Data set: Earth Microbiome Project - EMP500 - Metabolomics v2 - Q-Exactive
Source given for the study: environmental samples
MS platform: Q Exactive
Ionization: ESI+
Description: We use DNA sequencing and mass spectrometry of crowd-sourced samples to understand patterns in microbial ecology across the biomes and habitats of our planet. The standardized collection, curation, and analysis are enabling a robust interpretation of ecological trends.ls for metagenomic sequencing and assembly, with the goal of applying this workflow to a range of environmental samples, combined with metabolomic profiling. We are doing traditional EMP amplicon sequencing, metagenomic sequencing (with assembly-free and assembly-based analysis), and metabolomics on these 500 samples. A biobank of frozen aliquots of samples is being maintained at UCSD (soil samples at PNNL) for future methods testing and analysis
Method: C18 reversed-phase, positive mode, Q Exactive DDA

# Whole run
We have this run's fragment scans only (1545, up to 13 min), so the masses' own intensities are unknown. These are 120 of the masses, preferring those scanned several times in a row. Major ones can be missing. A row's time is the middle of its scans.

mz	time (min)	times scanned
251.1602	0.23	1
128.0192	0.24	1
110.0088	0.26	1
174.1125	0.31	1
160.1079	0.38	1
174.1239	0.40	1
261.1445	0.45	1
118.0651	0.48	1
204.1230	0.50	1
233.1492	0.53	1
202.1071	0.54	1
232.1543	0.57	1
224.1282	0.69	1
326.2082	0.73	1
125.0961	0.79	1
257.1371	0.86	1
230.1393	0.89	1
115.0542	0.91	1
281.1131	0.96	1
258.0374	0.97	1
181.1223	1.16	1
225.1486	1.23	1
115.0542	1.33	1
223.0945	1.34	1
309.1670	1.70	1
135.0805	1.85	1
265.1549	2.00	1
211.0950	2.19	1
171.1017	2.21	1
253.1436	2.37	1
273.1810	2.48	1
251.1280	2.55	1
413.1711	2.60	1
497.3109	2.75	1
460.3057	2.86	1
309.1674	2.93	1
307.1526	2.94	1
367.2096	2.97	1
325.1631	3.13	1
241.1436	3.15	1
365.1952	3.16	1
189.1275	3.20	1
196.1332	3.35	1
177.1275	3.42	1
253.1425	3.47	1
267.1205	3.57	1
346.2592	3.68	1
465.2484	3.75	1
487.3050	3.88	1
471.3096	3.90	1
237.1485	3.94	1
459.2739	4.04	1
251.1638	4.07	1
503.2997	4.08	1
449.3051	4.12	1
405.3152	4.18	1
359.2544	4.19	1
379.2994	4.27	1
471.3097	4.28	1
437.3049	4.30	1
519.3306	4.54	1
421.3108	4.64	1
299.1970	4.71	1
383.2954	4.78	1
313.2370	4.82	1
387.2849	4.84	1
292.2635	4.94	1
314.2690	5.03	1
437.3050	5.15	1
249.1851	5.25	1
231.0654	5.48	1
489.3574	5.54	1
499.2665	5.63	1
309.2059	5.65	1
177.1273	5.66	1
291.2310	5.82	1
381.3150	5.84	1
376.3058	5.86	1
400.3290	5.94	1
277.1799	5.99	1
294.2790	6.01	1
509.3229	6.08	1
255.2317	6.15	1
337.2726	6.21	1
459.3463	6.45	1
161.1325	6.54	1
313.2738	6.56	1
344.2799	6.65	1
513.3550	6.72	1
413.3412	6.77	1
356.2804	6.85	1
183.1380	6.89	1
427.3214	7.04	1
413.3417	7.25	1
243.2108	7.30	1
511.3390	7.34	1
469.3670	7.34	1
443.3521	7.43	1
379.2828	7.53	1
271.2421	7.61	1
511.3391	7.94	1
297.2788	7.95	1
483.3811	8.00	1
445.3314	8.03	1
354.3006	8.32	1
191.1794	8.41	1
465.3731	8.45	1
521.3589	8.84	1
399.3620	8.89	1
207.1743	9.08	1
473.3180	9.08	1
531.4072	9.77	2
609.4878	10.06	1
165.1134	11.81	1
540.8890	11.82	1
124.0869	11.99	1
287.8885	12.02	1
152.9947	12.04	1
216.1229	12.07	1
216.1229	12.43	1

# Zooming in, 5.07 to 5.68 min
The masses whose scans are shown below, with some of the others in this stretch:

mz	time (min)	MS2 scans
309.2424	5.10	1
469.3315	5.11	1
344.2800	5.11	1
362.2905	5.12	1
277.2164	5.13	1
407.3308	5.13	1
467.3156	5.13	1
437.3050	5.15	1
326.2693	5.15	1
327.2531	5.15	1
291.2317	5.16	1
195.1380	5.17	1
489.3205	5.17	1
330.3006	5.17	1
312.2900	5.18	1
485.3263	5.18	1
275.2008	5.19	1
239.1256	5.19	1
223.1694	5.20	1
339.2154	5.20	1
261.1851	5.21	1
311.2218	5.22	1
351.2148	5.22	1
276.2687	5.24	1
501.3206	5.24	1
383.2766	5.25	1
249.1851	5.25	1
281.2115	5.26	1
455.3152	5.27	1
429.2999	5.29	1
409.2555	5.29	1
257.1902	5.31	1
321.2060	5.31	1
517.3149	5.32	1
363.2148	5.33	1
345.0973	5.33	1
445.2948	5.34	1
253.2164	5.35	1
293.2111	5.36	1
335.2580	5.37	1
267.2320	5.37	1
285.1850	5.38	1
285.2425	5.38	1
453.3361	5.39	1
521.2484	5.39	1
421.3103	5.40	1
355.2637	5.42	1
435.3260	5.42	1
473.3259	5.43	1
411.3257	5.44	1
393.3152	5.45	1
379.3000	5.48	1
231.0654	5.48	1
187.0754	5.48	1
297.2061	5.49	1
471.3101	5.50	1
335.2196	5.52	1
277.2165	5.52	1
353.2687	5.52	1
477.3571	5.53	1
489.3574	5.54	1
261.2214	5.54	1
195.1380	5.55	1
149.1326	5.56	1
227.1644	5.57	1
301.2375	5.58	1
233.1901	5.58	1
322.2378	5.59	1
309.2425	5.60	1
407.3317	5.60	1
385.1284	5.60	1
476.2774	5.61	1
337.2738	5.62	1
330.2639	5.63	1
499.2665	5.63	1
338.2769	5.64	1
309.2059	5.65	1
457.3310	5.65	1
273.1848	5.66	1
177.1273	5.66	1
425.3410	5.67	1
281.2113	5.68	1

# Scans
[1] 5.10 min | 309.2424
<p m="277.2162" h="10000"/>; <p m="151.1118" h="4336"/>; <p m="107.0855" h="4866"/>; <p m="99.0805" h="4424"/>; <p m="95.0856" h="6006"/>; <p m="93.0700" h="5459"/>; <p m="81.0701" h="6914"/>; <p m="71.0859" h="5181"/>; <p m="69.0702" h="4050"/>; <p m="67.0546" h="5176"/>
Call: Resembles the [M+H]+ spectrum of FA 18:3;O (m/z 295.2268); the precursor differs by +CH2. (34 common, 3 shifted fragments) So [M+H]+ of C19H32O3. Most simply one more CH2 (methylated form or homolog), position undetermined. The link is tentative.
Annotated peaks:
- 67.0546 C5H7+
- 69.0702 C5H9+
- 71.0859 C5H11+
- 81.0701 C6H9+
- 93.0700 C7H9+
- 95.0856 C7H11+
- 99.0805 C6H11O+
- 107.0855 C8H11+
- 151.1118 C10H15O+ (loss of C9H18O2)
- 277.2162 C18H29O2+ (loss of CH4O)

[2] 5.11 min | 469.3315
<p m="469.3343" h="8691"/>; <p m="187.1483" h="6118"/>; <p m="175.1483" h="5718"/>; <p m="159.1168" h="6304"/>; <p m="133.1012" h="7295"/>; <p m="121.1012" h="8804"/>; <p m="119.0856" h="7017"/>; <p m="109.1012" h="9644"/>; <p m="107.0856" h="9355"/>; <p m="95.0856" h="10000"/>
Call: Level 3: C30H44O4 | [M+H]+ | CC1(C(=O)O)CCC2(C)CCC3(C)C(=C2C1)CC(=O)C1C2(C)CCC(=O)C(C)(C)C2CCC13C or isomer.
Annotated peaks:
- 95.0856 C7H11+
- 107.0856 C8H11+
- 109.1012 C8H13+
- 119.0856 C9H11+
- 175.1483 C13H19+
- 187.1483 C14H19+
- 469.3343 C30H45O4+ (precursor)

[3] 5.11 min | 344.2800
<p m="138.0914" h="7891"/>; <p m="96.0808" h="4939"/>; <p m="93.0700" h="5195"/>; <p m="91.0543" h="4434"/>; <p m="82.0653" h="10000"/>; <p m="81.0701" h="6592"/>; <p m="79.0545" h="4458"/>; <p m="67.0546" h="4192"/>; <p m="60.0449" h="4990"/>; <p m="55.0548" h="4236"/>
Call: Composition C19H38NO4+; not identified further.
Annotated peaks:
- 55.0548 C4H7+
- 60.0449 C2H6NO+
- 67.0546 C5H7+
- 79.0545 C6H7+
- 81.0701 C6H9+
- 82.0653 C5H8N+
- 91.0543 C7H7+
- 93.0700 C7H9+
- 96.0808 C6H10N+
- 138.0914 C8H12NO+

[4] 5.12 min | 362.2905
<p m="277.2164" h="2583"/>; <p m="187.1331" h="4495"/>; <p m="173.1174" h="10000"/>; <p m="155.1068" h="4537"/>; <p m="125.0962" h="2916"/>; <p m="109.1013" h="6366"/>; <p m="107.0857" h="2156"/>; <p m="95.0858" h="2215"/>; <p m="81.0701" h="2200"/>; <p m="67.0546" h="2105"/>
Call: C19H40NO5+; most likely C19H36O5 as [M+NH4]+. No structure assigned. Likely class: Fatty Acyls.
Annotated peaks:
- 67.0546 C5H7+
- 81.0701 C6H9+
- 95.0858 C7H11+
- 107.0857 C8H11+
- 109.1013 C8H13+
- 125.0962 C8H13O+
- 155.1068 C9H15O2+
- 187.1331 C10H19O3+ (loss of C9H21NO2)
- 277.2164 C18H29O2+

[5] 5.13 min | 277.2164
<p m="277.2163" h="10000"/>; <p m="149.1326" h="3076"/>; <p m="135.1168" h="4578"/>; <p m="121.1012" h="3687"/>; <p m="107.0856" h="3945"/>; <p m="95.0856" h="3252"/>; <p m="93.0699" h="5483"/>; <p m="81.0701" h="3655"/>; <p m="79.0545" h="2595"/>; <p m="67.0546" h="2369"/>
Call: Composition C18H29O2+; not identified further.
Annotated peaks:
- 67.0546 C5H7+
- 79.0545 C6H7+ (loss of C12H22O2)
- 81.0701 C6H9+ (loss of C12H20O2)
- 93.0699 C7H9+ (loss of C11H20O2)
- 95.0856 C7H11+ (loss of C11H18O2)
- 107.0856 C8H11+ (loss of C10H18O2)
- 277.2163 C18H29O2+ (precursor)

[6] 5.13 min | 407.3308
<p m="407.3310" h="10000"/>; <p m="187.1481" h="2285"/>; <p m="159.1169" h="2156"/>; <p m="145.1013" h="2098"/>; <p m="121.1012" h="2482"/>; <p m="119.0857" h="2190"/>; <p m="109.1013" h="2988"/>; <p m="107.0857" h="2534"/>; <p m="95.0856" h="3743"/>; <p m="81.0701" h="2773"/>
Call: Composition C29H43O+; not identified further.
Annotated peaks:
- 81.0701 C6H9+
- 95.0856 C7H11+
- 107.0857 C8H11+
- 109.1013 C8H13+
- 119.0857 C9H11+
- 187.1481 C14H19+
- 407.3310 C29H43O+ (precursor)

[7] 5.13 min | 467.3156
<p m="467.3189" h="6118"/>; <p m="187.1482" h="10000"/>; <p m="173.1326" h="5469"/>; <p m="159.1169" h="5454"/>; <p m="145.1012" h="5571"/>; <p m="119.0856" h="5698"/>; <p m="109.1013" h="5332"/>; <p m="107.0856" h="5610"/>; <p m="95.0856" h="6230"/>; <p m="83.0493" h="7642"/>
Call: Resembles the [M+H-H2O]+ spectrum of enoxolone (CC1(C(=O)O)CCC2(C)CCC3(C)C(=CC(=O)C4C5(C)CCC(O)C(C)(C)C5CCC43C)C2C1, m/z 453.3363); the precursor differs by +O -H2. 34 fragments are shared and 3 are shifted. Ion formula C30H43O4+. Likely change: CH2 oxidized to a carbonyl. The scaffold is a hypothesis.
Annotated peaks:
- 83.0493 C5H7O+
- 95.0856 C7H11+
- 107.0856 C8H11+
- 109.1013 C8H13+
- 119.0856 C9H11+
- 187.1482 C14H19+
- 467.3189 C30H43O4+ (precursor)

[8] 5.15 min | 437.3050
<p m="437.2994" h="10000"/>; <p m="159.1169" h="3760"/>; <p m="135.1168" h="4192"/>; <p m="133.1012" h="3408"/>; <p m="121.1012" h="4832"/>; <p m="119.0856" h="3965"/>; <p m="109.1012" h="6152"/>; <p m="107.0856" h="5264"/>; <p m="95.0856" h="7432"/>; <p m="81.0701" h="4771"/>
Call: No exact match. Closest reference: enoxolone, CC1(C(=O)O)CCC2(C)CCC3(C)C(=CC(=O)C4C5(C)CCC(O)C(C)(C)C5CCC43C)C2C1 ([M+H-H2O]+ 453.3363), shifted by -16.0313 (-CH4). (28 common, 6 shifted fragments) Ion formula C29H41O3+. The scaffold is a hypothesis.
Annotated peaks:
- 81.0701 C6H9+
- 95.0856 C7H11+
- 107.0856 C8H11+
- 109.1012 C8H13+
- 119.0856 C9H11+

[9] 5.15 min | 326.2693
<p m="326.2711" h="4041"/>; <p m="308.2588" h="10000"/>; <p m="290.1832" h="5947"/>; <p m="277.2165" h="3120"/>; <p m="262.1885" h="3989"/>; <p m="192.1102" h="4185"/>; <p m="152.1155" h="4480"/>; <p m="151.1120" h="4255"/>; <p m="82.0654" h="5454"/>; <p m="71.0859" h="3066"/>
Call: Appears at about the same time as scan 1, and the two masses fit one molecule, C19H32O3, as [M+H]+ there and [M+NH4]+ here. That would make the ion C19H36NO3+.
Annotated peaks:
- 71.0859 C5H11+
- 82.0654 C5H8N+
- 151.1120 C10H15O+ (loss of C9H21NO2)
- 277.2165 C18H29O2+
- 308.2588 C19H34NO2+ (loss of H2O)
- 326.2711 C19H36NO3+ (precursor)
Chance of each structure for C19H35NO3 [M+H]+:
- 7-[4-(3-hydroxyoct-1-enyl)pyrrolidin-3-yl]heptanoic acid, CCCCCC(O)C=CC1CNCC1CCCCCCC(=O)O, p=0.06
- 7-[2-(3-hydroxyoct-1-enyl)pyrrolidin-3-yl]heptanoic acid, CCCCCC(O)C=CC1NCCC1CCCCCCC(=O)O, p=0.03
- Fluvirucinin C2, CCC1CCCC(O)(CC)CCCNC(=O)C(CC)C(=O)CC1, p=0.03
- none of these, p=0.88

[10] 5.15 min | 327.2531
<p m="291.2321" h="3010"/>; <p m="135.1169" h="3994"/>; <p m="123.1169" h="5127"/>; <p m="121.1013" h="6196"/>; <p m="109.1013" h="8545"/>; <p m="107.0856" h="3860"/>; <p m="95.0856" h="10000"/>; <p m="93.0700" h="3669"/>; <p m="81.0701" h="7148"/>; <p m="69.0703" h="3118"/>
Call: Comes out with scan 4, and the two masses fit one molecule, C19H36O5, as [M+NH4]+ there and [M+H-H2O]+ here. The ion is then C19H35O4+.
Annotated peaks:
- 69.0703 C5H9+
- 81.0701 C6H9+
- 93.0700 C7H9+
- 95.0856 C7H11+
- 107.0856 C8H11+
- 109.1013 C8H13+
- 291.2321 C19H31O2+ (loss of 2 H2O)

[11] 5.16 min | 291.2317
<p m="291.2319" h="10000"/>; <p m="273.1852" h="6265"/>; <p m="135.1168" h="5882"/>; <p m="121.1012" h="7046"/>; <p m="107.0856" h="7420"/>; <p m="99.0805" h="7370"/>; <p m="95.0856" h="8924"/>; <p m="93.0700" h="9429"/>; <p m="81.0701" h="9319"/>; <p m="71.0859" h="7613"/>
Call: Composition C19H31O2+; not identified further. Likely class: Fatty Acyls.
Annotated peaks:
- 71.0859 C5H11+
- 81.0701 C6H9+
- 93.0700 C7H9+ (loss of C12H22O2)
- 95.0856 C7H11+ (loss of C12H20O2)
- 99.0805 C6H11O+ (loss of C13H20O)
- 107.0856 C8H11+ (loss of C11H20O2)
- 291.2319 C19H31O2+ (precursor)

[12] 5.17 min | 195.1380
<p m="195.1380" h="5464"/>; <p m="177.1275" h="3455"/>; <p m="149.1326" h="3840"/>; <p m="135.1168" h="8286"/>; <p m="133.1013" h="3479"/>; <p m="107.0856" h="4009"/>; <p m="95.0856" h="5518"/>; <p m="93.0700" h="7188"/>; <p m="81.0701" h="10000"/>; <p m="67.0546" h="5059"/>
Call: Composition C12H19O2+; not identified further.
Annotated peaks:
- 67.0546 C5H7+ (loss of C7H12O2)
- 81.0701 C6H9+ (loss of C6H10O2)
- 93.0700 C7H9+ (loss of C5H10O2)
- 95.0856 C7H11+ (loss of C5H8O2)
- 107.0856 C8H11+ (loss of C4H8O2)
- 177.1275 C12H17O+ (loss of H2O)
- 195.1380 C12H19O2+ (precursor)

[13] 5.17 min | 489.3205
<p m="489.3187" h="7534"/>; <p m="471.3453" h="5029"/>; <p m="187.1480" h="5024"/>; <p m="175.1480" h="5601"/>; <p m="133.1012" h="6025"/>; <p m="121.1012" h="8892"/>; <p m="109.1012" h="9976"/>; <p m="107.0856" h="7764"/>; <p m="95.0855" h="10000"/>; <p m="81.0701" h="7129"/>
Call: Composition C29H45O6+; not identified further. Another ion of the same compound would help confirm this.
Annotated peaks:
- 81.0701 C6H9+
- 95.0855 C7H11+
- 107.0856 C8H11+
- 109.1012 C8H13+
- 175.1480 C13H19+
- 187.1480 C14H19+
- 489.3187 C29H45O6+ (precursor)

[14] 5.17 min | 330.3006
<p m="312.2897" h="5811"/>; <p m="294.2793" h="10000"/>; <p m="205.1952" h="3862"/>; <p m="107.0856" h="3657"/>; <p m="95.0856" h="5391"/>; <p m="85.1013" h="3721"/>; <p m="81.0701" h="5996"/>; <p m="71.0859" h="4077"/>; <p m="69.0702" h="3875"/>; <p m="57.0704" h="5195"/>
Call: C19H40NO3+; most likely C19H39NO3 as [M+H]+. No structure assigned.
Annotated peaks:
- 57.0704 C4H9+
- 69.0702 C5H9+
- 71.0859 C5H11+
- 81.0701 C6H9+
- 85.1013 C6H13+
- 95.0856 C7H11+
- 107.0856 C8H11+
- 294.2793 C19H36NO+ (loss of 2 H2O)
- 312.2897 C19H38NO2+ (loss of H2O)

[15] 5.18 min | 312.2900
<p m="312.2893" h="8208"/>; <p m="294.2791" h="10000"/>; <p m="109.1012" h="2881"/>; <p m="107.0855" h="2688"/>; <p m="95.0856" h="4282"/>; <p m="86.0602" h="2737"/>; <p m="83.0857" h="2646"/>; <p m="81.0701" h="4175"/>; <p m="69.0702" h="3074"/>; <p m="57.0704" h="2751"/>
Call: Appears at about the same time as scan 14, and together they fit one molecule, C19H39NO3, as [M+H]+ there and [M+H-H2O]+ here. The ion is then C19H38NO2+.
Annotated peaks:
- 57.0704 C4H9+
- 69.0702 C5H9+
- 81.0701 C6H9+
- 83.0857 C6H11+
- 86.0602 C4H8NO+
- 95.0856 C7H11+
- 107.0855 C8H11+
- 109.1012 C8H13+
- 294.2791 C19H36NO+ (loss of H2O)
- 312.2893 C19H38NO2+ (precursor)

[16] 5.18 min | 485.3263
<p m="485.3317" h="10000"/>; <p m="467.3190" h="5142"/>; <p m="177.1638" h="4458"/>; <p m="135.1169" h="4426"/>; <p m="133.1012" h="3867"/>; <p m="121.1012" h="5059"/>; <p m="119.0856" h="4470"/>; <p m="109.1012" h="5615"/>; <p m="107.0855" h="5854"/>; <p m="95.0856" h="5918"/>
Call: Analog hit: a known compound | CC1(C(=O)O)CCC2(C)CCC3(C)C(=C2C1)CC(=O)C1C2(C)CCC(=O)C(C)(C)C2CCC13C | [M+H]+ | delta +15.9949 | +O. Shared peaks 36, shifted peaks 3. Likely C30H44O5, observed as [M+H]+. Probably an extra oxygen (hydroxylated or oxidized form); the site is not known. The scaffold is a hypothesis.
Annotated peaks:
- 95.0856 C7H11+
- 107.0855 C8H11+
- 109.1012 C8H13+
- 119.0856 C9H11+
- 177.1638 C13H21+
- 485.3317 C30H45O5+ (precursor)

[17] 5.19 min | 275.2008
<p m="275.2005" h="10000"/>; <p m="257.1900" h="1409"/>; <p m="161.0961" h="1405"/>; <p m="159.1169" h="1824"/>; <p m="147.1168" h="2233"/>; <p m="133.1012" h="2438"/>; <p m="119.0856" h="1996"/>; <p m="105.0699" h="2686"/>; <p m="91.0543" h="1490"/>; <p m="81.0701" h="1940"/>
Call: Composition C18H27O2+; not identified further. Likely class: Fatty Acyls. Possibly formed in the source.
Annotated peaks:
- 81.0701 C6H9+ (loss of C12H18O2)
- 91.0543 C7H7+ (loss of C11H20O2)
- 105.0699 C8H9+ (loss of C10H18O2)
- 119.0856 C9H11+ (loss of C9H16O2)
- 161.0961 C11H13O+ (loss of C7H14O)
- 257.1900 C18H25O+ (loss of H2O)
- 275.2005 C18H27O2+ (precursor)

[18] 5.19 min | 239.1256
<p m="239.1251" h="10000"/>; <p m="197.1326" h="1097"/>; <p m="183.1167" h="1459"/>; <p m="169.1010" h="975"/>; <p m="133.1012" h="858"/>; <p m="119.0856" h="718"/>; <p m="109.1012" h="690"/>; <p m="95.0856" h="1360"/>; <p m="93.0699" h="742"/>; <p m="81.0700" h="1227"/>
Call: C11H20NaO4+; most likely C11H20O4 as [M+Na]+. No structure assigned.
Annotated peaks:
- 81.0700 C6H9+ (loss of C5H11NaO4)
- 93.0699 C7H9+
- 95.0856 C7H11+ (loss of C4H9NaO4)
- 109.1012 C8H13+ (loss of C3H7NaO4)
- 119.0856 C9H11+
- 239.1251 C11H20NaO4+ (precursor)

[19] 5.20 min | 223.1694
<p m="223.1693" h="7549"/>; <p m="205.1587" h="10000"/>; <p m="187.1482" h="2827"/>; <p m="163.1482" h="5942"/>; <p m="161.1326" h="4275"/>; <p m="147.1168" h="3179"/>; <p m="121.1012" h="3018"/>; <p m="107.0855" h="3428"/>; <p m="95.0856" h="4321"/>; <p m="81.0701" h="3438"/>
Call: Composition C14H23O2+; not identified further.
Annotated peaks:
- 81.0701 C6H9+ (loss of C8H14O2)
- 95.0856 C7H11+ (loss of C7H12O2)
- 107.0855 C8H11+ (loss of C6H12O2)
- 163.1482 C12H19+ (loss of C2H4O2)
- 187.1482 C14H19+ (loss of 2 H2O)
- 205.1587 C14H21O+ (loss of H2O)
- 223.1693 C14H23O2+ (precursor)

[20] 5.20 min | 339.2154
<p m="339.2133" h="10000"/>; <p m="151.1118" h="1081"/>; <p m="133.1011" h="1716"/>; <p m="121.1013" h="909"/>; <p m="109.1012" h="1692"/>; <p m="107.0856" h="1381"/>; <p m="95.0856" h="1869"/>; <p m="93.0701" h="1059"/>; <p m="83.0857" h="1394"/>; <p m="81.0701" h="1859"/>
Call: Fragments with one fitting formula: 151.1118 C10H15O+, 109.1012 C8H13+, 107.0856 C8H11+, 95.0856 C7H11+, 93.0701 C7H9+, 83.0857 C6H11+, 81.0701 C6H9+.

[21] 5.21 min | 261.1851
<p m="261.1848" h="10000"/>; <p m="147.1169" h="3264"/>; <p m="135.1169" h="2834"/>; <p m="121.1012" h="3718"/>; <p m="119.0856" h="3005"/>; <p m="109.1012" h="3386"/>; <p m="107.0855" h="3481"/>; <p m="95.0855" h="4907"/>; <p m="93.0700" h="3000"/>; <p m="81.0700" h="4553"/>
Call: Composition C17H25O2+; not identified further.
Annotated peaks:
- 81.0700 C6H9+ (loss of C11H16O2)
- 93.0700 C7H9+ (loss of C10H16O2)
- 95.0855 C7H11+ (loss of C10H14O2)
- 107.0855 C8H11+ (loss of C9H14O2)
- 109.1012 C8H13+ (loss of C9H12O2)
- 119.0856 C9H11+ (loss of C8H14O2)
- 261.1848 C17H25O2+ (precursor)

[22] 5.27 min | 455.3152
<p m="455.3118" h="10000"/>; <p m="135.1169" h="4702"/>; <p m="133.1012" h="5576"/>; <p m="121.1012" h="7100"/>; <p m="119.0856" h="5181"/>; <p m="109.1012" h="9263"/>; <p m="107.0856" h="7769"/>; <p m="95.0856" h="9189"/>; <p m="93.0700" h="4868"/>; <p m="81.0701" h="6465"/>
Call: Ranked ion formulas (unconfirmed): C29H43O4+ 0.86. Assuming C29H43O4+: fragment formulas: 119.0856 C9H11+, 109.1012 C8H13+, 107.0856 C8H11+, 95.0856 C7H11+, 93.0700 C7H9+, 81.0701 C6H9+.

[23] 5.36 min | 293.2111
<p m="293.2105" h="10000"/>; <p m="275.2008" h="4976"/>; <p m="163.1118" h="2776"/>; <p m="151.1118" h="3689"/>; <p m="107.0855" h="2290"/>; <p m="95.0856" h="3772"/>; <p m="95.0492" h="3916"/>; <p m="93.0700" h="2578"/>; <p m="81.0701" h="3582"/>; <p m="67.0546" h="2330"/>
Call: Composition C18H29O3+; not identified further. Likely class: Fatty Acyls.
Annotated peaks:
- 67.0546 C5H7+
- 81.0701 C6H9+
- 93.0700 C7H9+
- 95.0492 C6H7O+ (loss of C12H22O2)
- 95.0856 C7H11+ (loss of C11H18O3)
- 107.0855 C8H11+ (loss of C10H18O3)
- 151.1118 C10H15O+ (loss of C8H14O2)
- 163.1118 C11H15O+ (loss of C7H14O2)
- 275.2008 C18H27O2+ (loss of H2O)
- 293.2105 C18H29O3+ (precursor)

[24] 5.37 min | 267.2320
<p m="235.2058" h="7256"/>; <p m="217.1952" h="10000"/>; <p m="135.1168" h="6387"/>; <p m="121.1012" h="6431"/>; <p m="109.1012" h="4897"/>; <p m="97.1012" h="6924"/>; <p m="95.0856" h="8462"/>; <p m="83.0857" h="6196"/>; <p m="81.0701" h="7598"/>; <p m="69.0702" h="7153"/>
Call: Composition C17H31O2+; not identified further.
Annotated peaks:
- 69.0702 C5H9+ (loss of C12H22O2)
- 81.0701 C6H9+ (loss of C11H22O2)
- 83.0857 C6H11+ (loss of C11H20O2)
- 95.0856 C7H11+ (loss of C10H20O2)
- 97.1012 C7H13+ (loss of C10H18O2)
- 109.1012 C8H13+ (loss of C9H18O2)
- 217.1952 C16H25+
- 235.2058 C16H27O+ (loss of CH4O)

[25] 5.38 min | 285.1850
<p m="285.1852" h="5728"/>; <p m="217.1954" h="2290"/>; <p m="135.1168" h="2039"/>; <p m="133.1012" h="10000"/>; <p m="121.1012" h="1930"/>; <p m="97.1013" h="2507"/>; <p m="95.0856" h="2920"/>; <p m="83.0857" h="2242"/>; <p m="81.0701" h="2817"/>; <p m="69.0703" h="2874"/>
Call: Composition C19H25O2+; not identified further.
Annotated peaks:
- 69.0703 C5H9+
- 81.0701 C6H9+
- 83.0857 C6H11+
- 95.0856 C7H11+ (loss of C12H14O2)
- 97.1013 C7H13+ (loss of C12H12O2)
- 285.1852 C19H25O2+ (precursor)

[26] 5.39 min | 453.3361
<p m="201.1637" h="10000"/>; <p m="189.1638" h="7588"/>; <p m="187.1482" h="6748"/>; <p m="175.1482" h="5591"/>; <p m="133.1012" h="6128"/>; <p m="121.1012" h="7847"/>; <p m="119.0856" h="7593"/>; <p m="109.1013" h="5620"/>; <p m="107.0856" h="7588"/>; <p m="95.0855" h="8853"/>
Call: Composition C30H45O3+; not identified further.
Annotated peaks:
- 95.0855 C7H11+
- 107.0856 C8H11+
- 109.1013 C8H13+
- 119.0856 C9H11+
- 175.1482 C13H19+
- 187.1482 C14H19+
- 189.1638 C14H21+
- 201.1637 C15H21+

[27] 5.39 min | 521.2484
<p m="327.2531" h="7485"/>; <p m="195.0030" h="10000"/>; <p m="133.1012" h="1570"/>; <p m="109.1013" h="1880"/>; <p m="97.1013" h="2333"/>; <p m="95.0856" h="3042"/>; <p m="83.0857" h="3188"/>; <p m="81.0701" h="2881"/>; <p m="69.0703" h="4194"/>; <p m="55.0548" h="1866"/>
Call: C22H43NaO10P+; most likely C22H43O10P as [M+Na]+. No structure assigned. Another ion of the same compound would help confirm this.
Annotated peaks:
- 55.0548 C4H7+
- 69.0703 C5H9+
- 81.0701 C6H9+
- 83.0857 C6H11+
- 95.0856 C7H11+
- 97.1013 C7H13+
- 109.1013 C8H13+
- 195.0030 C3H9NaO6P+
- 327.2531 C19H35O4+ (loss of C3H8NaO6P)

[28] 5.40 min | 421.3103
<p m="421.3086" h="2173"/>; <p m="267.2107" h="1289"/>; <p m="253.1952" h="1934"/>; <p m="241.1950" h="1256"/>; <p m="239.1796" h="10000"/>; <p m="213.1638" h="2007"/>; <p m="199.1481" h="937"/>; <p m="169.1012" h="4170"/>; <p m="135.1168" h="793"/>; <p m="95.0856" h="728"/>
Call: Composition C29H41O2+; not identified further. A better scan would help confirm this.
Annotated peaks:
- 95.0856 C7H11+
- 169.1012 C13H13+
- 199.1481 C15H19+
- 213.1638 C16H21+
- 239.1796 C18H23+ (loss of C11H18O2)
- 241.1950 C18H25+ (loss of C11H16O2)
- 253.1952 C19H25+ (loss of C10H16O2)
- 267.2107 C20H27+ (loss of C9H14O2)
- 421.3086 C29H41O2+ (precursor)

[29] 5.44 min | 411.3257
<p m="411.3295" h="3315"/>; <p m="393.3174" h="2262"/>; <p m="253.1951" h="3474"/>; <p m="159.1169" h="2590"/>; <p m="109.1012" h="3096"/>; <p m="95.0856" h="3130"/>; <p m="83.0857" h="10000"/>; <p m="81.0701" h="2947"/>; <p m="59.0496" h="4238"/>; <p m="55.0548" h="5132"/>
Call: C28H43O2+; most likely C28H42O2 as [M+H]+. No structure assigned.
Annotated peaks:
- 55.0548 C4H7+
- 59.0496 C3H7O+
- 81.0701 C6H9+
- 83.0857 C6H11+
- 95.0856 C7H11+
- 109.1012 C8H13+
- 253.1951 C19H25+ (loss of C9H18O2)
- 411.3295 C28H43O2+ (precursor)
Chance of each structure:
- CC(C=CC(C)C(C)(C)O)C1CCC2C3=CC=C4CC(O)CCC4(C)C3=CCC21C as [M+H]+ (in silico), p=0.13
- 1,25-Dihydroxylumisterol(3), CC(C=CC(C)C(C)(C)O)C1CCC2C3=CC=C4CC(O)CC(O)C4(C)C3CCC21C as [M+H-H2O]+, p=0.04
- none of these, p=0.83

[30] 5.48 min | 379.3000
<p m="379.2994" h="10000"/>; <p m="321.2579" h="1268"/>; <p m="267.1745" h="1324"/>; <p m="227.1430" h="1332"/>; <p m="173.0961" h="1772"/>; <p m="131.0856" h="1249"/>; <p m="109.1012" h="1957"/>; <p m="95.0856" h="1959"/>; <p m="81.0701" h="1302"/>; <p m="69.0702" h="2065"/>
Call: Best ion formula, uncertain: C27H39O+. Another ion of the same compound would help confirm this.
Annotated peaks:
- 69.0702 C5H9+
- 81.0701 C6H9+
- 95.0856 C7H11+
- 109.1012 C8H13+
- 173.0961 C12H13O+
- 227.1430 C16H19O+ (loss of C11H20)
- 267.1745 C19H23O+ (loss of C8H16)
- 321.2579 C24H33+ (loss of C3H6O)
- 379.2994 C27H39O+ (precursor)

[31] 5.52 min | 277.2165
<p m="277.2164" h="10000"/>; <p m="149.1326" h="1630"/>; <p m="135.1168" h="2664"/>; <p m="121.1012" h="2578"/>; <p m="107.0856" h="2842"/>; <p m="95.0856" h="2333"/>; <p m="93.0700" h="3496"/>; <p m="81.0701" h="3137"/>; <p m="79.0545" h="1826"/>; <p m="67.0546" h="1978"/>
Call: Composition C18H29O2+; not identified further.
Annotated peaks:
- 67.0546 C5H7+
- 79.0545 C6H7+ (loss of C12H22O2)
- 81.0701 C6H9+ (loss of C12H20O2)
- 93.0700 C7H9+ (loss of C11H20O2)
- 95.0856 C7H11+ (loss of C11H18O2)
- 107.0856 C8H11+ (loss of C10H18O2)
- 277.2164 C18H29O2+ (precursor)

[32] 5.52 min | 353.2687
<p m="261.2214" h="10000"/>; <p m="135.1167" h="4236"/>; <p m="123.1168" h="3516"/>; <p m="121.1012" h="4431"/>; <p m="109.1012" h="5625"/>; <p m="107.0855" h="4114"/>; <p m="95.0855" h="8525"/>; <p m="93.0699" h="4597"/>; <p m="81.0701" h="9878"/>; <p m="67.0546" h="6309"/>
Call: A weak lead: MG 18:3, C21H36O4, [M+H]+.
Annotated peaks:
- 67.0546 C5H7+
- 81.0701 C6H9+
- 93.0699 C7H9+
- 95.0855 C7H11+
- 107.0855 C8H11+
- 109.1012 C8H13+
- 261.2214 C18H29O+ (loss of C3H8O3)

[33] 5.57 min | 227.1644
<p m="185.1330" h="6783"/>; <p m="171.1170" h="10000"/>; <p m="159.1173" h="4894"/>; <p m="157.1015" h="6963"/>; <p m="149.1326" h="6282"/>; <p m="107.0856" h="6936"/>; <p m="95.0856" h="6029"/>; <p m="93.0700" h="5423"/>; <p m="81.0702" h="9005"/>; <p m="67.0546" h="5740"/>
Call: C13H23O3+; most likely C13H22O3 as [M+H]+. No structure assigned.
Annotated peaks:
- 67.0546 C5H7+ (loss of C8H16O3)
- 81.0702 C6H9+ (loss of C7H14O3)
- 93.0700 C7H9+ (loss of C6H14O3)
- 95.0856 C7H11+ (loss of C6H12O3)
- 107.0856 C8H11+ (loss of C5H12O3)
- 157.1015 C12H13+

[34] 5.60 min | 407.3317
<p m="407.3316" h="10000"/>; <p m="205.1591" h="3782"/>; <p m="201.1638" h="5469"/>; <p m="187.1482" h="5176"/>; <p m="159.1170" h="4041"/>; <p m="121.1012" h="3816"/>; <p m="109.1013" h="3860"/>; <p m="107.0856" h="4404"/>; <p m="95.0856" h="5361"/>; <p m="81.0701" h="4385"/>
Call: Fragments with one fitting formula: 109.1013 C8H13+, 107.0856 C8H11+, 95.0856 C7H11+, 81.0701 C6H9+.

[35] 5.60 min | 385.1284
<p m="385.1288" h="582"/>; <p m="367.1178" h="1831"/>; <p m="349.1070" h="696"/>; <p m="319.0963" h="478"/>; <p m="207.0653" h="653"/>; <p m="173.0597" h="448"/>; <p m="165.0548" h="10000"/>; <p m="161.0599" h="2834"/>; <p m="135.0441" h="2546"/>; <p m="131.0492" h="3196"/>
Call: Tentatively COc1cc(CC2C(=O)OCC2Cc2ccc3c(c2)OCO3)cc2c1OCO2 (C21H20O7, [M+H]+).
Annotated peaks:
- 131.0492 C9H7O+
- 135.0441 C8H7O2+
- 161.0599 C10H9O2+
- 165.0548 C9H9O3+
- 173.0597 C11H9O2+
- 207.0653 C11H11O4+ (loss of C10H10O3)
- 319.0963 C20H15O4+
- 349.1070 C21H17O5+ (loss of 2 H2O)
- 367.1178 C21H19O6+ (loss of H2O)
- 385.1288 C21H21O7+ (precursor)
Chance of each structure for C21H20O7 [M+H]+:
- COc1cc(CC2C(=O)OCC2Cc2ccc3c(c2)OCO3)cc2c1OCO2, p=0.63
- none of these, p=0.37

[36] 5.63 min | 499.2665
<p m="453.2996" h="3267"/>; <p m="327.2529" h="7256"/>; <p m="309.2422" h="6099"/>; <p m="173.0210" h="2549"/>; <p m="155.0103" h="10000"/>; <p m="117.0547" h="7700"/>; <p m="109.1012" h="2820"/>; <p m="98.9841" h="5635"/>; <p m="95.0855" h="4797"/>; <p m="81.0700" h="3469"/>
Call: C22H44O10P+; most likely C22H43O10P as [M+H]+. No structure assigned.
Annotated peaks:
- 81.0700 C6H9+
- 95.0855 C7H11+
- 98.9841 H4O4P+
- 109.1012 C8H13+
- 117.0547 C5H9O3+
- 155.0103 C3H8O5P+
- 173.0210 C3H10O6P+
- 309.2422 C19H33O3+
- 327.2529 C19H35O4+ (loss of C3H9O6P)

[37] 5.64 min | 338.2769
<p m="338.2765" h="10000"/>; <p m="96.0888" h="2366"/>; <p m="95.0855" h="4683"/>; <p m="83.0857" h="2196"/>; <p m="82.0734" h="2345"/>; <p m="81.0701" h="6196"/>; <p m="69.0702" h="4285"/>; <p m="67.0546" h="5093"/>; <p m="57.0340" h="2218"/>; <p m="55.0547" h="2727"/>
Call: A weak lead: MG 18:2, C21H38O4, [M+H-H2O]+. The selected precursor is its M+1 isotope peak.

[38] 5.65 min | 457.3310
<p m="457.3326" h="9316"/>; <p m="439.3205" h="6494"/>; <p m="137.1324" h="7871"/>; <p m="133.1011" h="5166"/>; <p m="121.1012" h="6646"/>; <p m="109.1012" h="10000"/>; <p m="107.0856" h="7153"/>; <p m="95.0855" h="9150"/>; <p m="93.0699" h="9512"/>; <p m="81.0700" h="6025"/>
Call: Composition C29H45O4+; not identified further. A better scan would help confirm this.
Annotated peaks:
- 81.0700 C6H9+
- 93.0699 C7H9+
- 95.0855 C7H11+
- 107.0856 C8H11+
- 109.1012 C8H13+
- 137.1324 C10H17+
- 439.3205 C29H43O3+ (loss of H2O)
- 457.3326 C29H45O4+ (precursor)

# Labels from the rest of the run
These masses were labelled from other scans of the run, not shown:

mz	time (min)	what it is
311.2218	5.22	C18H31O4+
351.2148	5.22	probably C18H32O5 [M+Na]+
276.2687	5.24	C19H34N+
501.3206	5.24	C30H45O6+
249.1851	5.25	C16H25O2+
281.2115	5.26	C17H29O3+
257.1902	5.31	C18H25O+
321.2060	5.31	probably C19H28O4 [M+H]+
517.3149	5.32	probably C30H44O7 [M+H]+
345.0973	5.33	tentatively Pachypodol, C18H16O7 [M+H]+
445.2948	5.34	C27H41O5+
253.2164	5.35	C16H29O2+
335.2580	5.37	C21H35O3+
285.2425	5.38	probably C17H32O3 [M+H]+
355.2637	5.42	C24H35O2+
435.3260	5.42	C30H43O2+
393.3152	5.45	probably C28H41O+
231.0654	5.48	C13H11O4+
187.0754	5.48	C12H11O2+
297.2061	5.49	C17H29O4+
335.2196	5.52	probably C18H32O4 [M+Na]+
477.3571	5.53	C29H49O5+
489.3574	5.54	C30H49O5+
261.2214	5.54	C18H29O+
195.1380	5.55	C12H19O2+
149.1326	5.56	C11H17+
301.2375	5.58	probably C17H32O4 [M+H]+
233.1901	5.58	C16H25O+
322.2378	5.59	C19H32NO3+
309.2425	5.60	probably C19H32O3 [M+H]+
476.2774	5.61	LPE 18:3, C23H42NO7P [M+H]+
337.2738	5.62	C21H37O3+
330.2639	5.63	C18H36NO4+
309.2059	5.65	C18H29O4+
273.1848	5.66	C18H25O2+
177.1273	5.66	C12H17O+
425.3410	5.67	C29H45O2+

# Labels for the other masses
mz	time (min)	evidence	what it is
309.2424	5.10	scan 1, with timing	probably [M+H-H2O]+ of the molecule that gives 327.2531 (C19H34O4)
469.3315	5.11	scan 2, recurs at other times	tentatively CC1(C(=O)O)CCC2(C)CCC3(C)C(=C2C1)CC(=O)C1C2(C)CCC(=O)C(C)(C)C2CCC13C or an isomer, C30H44O4 [M+H]+ (perhaps background, or a peak's tail)
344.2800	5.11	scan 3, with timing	probably [M+NH4]+ of the molecule that gives 327.2531 (C19H34O4)
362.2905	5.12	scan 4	probably C19H36O5 [M+NH4]+
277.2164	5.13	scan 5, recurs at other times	C18H29O2+ (perhaps background, or a peak's tail)
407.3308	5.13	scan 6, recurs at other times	C29H43O+ (perhaps background, or a peak's tail)
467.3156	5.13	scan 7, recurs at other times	C30H43O4+ (perhaps background, or a peak's tail)
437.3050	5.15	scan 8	C29H41O3+
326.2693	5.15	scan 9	C19H36NO3+
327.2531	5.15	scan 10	probably C19H34O4 [M+H]+
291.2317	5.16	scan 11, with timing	probably [M+H-2H2O]+ of the molecule that gives 327.2531 (C19H34O4)
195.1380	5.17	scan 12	C12H19O2+
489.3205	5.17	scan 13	probably C29H45O6+
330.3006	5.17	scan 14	probably C19H39NO3 [M+H]+
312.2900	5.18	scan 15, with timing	probably [M+H-H2O]+ of the molecule that gives 330.3006 (C19H39NO3)
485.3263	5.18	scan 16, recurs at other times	probably C30H44O5 [M+H]+ (perhaps background, or a peak's tail)
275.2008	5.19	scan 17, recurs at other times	C18H27O2+ (perhaps background, or a peak's tail)
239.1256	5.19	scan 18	probably C11H20O4 [M+Na]+
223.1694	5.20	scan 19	C14H23O2+
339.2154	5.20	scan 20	no label
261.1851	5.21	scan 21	C17H25O2+
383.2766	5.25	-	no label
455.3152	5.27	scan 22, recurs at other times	no label (perhaps background, or a peak's tail)
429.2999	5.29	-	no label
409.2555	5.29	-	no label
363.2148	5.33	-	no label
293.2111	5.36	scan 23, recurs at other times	C18H29O3+ (perhaps background, or a peak's tail)
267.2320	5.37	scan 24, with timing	probably [M+H-H2O]+ of the molecule that gives 285.2425 (C17H32O3)
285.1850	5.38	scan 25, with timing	probably [M+H-2H2O]+ of the molecule that gives 321.2060 (C19H28O4)
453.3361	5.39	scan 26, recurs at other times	C30H45O3+ (perhaps background, or a peak's tail)
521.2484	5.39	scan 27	probably C22H43O10P [M+Na]+
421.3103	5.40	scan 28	probably C29H41O2+
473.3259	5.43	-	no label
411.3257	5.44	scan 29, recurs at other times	probably C28H42O2 [M+H]+ (perhaps background, or a peak's tail)
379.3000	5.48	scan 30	tentatively C27H39O+
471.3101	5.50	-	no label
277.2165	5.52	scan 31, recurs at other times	C18H29O2+ (perhaps background, or a peak's tail)
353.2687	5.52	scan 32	tentatively MG 18:3, C21H36O4 [M+H]+
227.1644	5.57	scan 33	probably C13H22O3 [M+H]+
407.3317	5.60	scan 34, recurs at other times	no label (perhaps background, or a peak's tail)
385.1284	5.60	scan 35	tentatively COc1cc(CC2C(=O)OCC2Cc2ccc3c(c2)OCO3)cc2c1OCO2, C21H20O7 [M+H]+
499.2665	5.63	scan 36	probably C22H43O10P [M+H]+
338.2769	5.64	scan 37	perhaps an isotope peak of C21H37O3+
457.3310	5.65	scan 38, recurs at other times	probably C29H45O4+ (perhaps background, or a peak's tail)
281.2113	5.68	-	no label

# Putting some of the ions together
- At 5.15 min, 4 masses probably come from one molecule, C19H34O4: 327.2531 [M+H]+, 344.2800 [M+NH4]+, 309.2424 [M+H-H2O]+ and 291.2317 [M+H-2H2O]+.
- At 5.17 min, 2 masses probably come from one molecule, C19H39NO3: 330.3006 [M+H]+ and 312.2900 [M+H-H2O]+.
- At 5.31 min, 2 masses probably come from one molecule, C19H28O4: 321.2060 [M+H]+ and 285.1850 [M+H-2H2O]+.
- At 5.38 min, 2 masses probably come from one molecule, C17H32O3: 285.2425 [M+H]+ and 267.2320 [M+H-H2O]+.